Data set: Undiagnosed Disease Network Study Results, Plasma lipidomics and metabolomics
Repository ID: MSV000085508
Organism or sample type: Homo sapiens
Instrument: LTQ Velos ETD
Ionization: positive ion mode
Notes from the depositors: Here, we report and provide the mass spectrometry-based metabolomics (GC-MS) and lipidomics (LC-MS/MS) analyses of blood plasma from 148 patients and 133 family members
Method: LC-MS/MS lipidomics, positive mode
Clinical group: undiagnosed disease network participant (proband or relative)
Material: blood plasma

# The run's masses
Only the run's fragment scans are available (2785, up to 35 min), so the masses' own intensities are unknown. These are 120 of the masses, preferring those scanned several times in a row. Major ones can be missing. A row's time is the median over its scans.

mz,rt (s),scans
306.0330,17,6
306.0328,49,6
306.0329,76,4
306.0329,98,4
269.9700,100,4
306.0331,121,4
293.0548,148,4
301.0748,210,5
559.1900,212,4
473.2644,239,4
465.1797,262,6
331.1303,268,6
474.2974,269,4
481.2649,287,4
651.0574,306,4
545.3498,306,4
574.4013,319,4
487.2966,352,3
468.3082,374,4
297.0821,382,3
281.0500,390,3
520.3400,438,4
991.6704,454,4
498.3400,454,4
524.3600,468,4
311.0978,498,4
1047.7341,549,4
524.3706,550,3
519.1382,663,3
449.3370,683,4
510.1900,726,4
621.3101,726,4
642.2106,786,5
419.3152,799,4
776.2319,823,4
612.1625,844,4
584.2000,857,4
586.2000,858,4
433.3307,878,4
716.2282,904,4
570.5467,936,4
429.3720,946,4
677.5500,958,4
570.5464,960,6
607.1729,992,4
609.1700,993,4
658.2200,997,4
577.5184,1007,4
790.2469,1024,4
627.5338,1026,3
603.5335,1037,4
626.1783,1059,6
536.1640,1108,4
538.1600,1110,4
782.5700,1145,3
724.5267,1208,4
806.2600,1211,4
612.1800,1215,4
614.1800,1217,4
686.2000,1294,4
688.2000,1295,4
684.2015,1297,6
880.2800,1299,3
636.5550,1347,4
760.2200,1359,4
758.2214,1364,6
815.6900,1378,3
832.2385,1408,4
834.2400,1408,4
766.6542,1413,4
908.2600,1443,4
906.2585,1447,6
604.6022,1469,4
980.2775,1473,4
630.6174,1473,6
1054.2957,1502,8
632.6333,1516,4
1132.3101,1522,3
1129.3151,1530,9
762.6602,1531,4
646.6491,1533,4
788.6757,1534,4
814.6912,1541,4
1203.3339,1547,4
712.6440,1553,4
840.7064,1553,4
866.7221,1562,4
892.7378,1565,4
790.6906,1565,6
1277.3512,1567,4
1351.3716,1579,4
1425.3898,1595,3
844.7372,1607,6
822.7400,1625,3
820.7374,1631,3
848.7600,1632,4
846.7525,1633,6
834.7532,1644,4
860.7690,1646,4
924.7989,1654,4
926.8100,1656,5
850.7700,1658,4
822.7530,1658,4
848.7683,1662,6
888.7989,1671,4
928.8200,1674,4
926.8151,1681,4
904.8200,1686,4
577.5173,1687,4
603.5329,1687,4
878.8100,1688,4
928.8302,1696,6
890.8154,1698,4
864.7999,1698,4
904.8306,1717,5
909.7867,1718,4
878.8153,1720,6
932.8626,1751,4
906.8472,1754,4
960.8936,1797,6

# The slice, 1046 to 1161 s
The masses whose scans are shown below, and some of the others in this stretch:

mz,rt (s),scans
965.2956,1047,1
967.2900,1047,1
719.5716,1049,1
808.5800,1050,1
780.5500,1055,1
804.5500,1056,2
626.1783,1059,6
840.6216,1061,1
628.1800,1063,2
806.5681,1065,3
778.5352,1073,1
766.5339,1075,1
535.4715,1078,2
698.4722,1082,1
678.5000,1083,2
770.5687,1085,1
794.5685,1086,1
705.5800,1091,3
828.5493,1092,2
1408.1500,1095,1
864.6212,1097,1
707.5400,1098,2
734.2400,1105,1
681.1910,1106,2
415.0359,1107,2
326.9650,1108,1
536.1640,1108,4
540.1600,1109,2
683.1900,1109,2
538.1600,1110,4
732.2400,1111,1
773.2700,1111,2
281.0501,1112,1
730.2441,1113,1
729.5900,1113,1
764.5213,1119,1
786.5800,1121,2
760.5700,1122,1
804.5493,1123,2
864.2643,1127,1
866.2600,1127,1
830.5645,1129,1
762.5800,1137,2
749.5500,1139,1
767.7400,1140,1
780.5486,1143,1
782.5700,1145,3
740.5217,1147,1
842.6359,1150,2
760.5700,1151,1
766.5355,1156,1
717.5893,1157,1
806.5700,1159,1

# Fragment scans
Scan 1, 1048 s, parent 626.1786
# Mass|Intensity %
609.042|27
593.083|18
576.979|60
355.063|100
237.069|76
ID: Reads as siloxane background ion. This scan alone may not settle the call. Estimated probability 0.93.

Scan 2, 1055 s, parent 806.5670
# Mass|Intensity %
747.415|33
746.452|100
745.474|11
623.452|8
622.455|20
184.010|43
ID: Composition C46H81NO8P+; not identified further. This scan alone may not settle the call. Much of the strong signal is not assigned to this ion.

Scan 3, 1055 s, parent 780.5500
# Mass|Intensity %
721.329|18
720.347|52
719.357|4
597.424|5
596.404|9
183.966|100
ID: Best ion formula, uncertain: C44H79NO8P+. This scan alone may not settle the call. Much of the strong signal is not assigned to this ion.

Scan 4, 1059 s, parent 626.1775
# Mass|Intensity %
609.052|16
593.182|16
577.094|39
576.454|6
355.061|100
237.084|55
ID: Reads as siloxane background ion. This scan alone may not settle the call. Estimated probability 0.93.

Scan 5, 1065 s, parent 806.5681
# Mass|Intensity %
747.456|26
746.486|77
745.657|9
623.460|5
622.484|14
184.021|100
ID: Best ion formula, uncertain: C46H81NO8P+.

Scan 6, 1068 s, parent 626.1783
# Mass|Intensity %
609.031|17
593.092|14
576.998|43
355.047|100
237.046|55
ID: Reads as siloxane background ion. This scan alone may not settle the call. Estimated probability 0.93.

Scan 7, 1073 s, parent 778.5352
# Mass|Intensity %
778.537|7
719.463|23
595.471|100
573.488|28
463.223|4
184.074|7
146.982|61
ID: Best ion formula, uncertain: C42H78NNaO8P+. Estimated probability 0.51. Class: Glycerophospholipids.
Peak formulas, by exact mass: 146.982: C2H5NaO4P+ | 463.223: C23H37NaO6P+ | 573.488: C37H65O4+ | 719.463: C39H69NaO8P+ | 778.537: C42H78NNaO8P+ (precursor)

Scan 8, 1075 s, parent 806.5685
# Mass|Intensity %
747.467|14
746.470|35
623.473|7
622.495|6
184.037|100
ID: C46H81NO8P+; most likely C46H80NO8P as [M+H]+. No structure assigned. Estimated probability 0.77. Class: Glycerophospholipids.
Peak formulas, by exact mass: 184.037: C4H11NO5P+ | 622.495: C37H69NO4P+

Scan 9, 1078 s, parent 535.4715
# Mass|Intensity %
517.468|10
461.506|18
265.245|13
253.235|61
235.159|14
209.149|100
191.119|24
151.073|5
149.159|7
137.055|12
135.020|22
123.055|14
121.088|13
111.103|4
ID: Composition C34H63O4+; not identified further. This scan alone may not settle the call. Much of the strong signal is not assigned to this ion.

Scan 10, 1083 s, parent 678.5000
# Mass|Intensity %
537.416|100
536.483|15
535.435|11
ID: Reads as inorganic or metal-containing ion. This scan alone may not settle the call. Estimated probability 0.78.

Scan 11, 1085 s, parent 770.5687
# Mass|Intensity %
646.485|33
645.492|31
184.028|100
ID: Best ion formula, uncertain: C43H81NO8P+. Estimated probability 0.78. Class: Glycerophospholipids. This scan alone may not settle the call.
Peak formulas, by exact mass: 184.028: C8H9O3P+•

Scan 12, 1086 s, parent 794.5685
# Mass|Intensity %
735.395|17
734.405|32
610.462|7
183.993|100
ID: Best ion formula, uncertain: C45H81NO8P+.

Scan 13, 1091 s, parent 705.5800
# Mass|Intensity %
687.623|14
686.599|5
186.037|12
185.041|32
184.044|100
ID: Best ion formula, uncertain: C40H82O7P+. This scan alone may not settle the call.

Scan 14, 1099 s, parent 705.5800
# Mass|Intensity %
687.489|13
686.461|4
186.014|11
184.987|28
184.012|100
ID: Best ion formula, uncertain: C40H82O7P+. This scan alone may not settle the call. Estimated probability 0.59.

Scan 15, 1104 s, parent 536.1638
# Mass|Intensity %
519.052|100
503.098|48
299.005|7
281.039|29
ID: Reads as siloxane background ion. This scan alone may not settle the call. Estimated probability 0.93.

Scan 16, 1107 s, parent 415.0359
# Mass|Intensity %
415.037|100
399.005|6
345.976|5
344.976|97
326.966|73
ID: Reads as inorganic or metal-containing ion. Estimated probability 0.80.

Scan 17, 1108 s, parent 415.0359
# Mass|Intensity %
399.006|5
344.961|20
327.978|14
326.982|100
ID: Reads as inorganic or metal-containing ion. Estimated probability 0.80.

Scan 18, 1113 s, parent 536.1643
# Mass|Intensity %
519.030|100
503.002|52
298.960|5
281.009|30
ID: Reads as siloxane background ion. This scan alone may not settle the call. Estimated probability 0.93.

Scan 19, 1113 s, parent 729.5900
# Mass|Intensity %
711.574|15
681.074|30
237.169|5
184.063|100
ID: A weak lead: SM 36:2;O2, C41H81N2O6P, [M+H]+. This scan alone may not settle the call. Estimated probability 0.67.
Peak formulas, by exact mass: 184.063: C11H8N2O+•

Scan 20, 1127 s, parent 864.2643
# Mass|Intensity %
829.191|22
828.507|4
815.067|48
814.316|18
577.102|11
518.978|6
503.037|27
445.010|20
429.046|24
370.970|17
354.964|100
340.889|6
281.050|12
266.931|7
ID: Reads as siloxane background ion. This scan alone may not settle the call. Estimated probability 0.93.

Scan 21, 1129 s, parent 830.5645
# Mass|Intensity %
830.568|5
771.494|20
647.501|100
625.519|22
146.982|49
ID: C46H82NNaO8P+; most likely C46H82NO8P as [M+Na]+. No structure assigned. Estimated probability 0.78. Class: Glycerophospholipids.
Peak formulas, by exact mass: 146.982: C2H5NaO4P+ | 771.494: C43H73NaO8P+ | 830.568: C46H82NNaO8P+ (precursor)

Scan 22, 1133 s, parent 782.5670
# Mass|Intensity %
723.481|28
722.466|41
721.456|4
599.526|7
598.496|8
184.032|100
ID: Best ion formula, uncertain: C44H81NO8P+.

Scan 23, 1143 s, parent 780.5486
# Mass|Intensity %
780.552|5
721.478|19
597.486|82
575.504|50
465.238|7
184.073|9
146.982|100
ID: C42H80NNaO8P+; most likely C42H80NO8P as [M+Na]+. No structure assigned. Estimated probability 0.83. Class: Glycerophospholipids.
Peak formulas, by exact mass: 146.982: C2H5NaO4P+ | 465.238: C23H39NaO6P+ | 575.504: C37H67O4+ | 721.478: C39H71NaO8P+ | 780.552: C42H80NNaO8P+ (precursor)

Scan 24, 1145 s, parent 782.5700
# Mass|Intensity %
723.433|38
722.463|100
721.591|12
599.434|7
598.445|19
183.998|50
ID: Best ion formula, uncertain: C44H81NO8P+. This scan alone may not settle the call. Much of the strong signal is not assigned to this ion.

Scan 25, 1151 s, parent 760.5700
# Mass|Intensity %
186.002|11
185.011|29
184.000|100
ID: Best ion formula, uncertain: C45H78NO8+.
Peak formulas, by exact mass: 184.000: C7H4O6+•

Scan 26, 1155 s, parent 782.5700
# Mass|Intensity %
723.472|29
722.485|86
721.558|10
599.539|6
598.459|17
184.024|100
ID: Best ion formula, uncertain: C44H81NO8P+. This scan alone may not settle the call. Estimated probability 0.69.
Peak formulas, by exact mass: 184.024: C7H6NO5+ | 598.459: C34H65NO5P+ | 599.539: C40H71O3+ | 722.485: C41H71O8P+•

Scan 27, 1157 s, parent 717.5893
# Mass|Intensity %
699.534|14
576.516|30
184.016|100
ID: Best ion formula, uncertain: C40H82N2O6P+. This scan alone may not settle the call. Estimated probability 0.78.
Peak formulas, by exact mass: 184.016: C7H7NO3P+

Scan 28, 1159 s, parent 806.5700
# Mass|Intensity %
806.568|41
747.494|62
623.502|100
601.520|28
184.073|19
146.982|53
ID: Likely the lipid PC 36:3 (C44H82NO8P, [M+Na]+). Estimated probability 0.84.
Peak formulas, by exact mass: 146.982: C2H5NaO4P+ | 601.520: C39H69O4+ | 747.494: C41H73NaO8P+ | 806.568: C44H82NNaO8P+ (precursor)

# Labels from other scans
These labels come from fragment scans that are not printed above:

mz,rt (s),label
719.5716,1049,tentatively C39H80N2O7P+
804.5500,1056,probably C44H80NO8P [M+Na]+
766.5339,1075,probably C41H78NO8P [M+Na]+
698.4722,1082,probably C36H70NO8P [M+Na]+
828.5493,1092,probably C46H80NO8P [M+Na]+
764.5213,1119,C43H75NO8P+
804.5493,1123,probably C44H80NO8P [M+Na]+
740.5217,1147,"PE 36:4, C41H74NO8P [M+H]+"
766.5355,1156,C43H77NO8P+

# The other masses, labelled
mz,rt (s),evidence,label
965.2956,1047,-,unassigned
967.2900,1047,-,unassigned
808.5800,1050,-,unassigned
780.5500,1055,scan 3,tentatively C44H79NO8P+ (the spectrum may be mixed)
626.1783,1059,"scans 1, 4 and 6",probably a siloxane background ion
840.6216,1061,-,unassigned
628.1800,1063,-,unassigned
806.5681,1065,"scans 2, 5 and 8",probably C46H80NO8P [M+H]+
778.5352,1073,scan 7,tentatively C42H78NNaO8P+
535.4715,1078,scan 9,probably C34H63O4+ (the spectrum may be mixed)
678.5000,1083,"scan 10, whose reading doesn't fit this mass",unassigned
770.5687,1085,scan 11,tentatively C43H81NO8P+
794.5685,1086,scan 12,tentatively C45H81NO8P+
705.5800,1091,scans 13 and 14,tentatively C40H82O7P+
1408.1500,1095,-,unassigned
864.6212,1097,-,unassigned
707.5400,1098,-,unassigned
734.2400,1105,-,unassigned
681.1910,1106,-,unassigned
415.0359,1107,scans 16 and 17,probably an inorganic or metal-containing ion
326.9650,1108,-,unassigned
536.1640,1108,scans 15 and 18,probably a siloxane background ion
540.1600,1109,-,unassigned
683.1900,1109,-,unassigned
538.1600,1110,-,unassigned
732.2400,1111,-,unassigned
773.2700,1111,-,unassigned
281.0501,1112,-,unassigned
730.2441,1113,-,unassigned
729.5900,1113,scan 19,"tentatively SM 36:2;O2, C41H81N2O6P [M+H]+"
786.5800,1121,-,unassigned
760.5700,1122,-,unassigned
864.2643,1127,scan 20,probably a siloxane background ion
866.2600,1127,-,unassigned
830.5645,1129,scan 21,probably C46H82NO8P [M+Na]+
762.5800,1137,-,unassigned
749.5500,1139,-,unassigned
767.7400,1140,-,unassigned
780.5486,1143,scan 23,probably C42H80NO8P [M+Na]+
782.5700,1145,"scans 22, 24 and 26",tentatively C44H81NO8P+
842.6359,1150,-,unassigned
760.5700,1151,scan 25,tentatively C45H78NO8+
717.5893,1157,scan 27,tentatively C40H82N2O6P+
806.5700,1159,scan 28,"likely PC 36:3, C44H82NO8P [M+Na]+"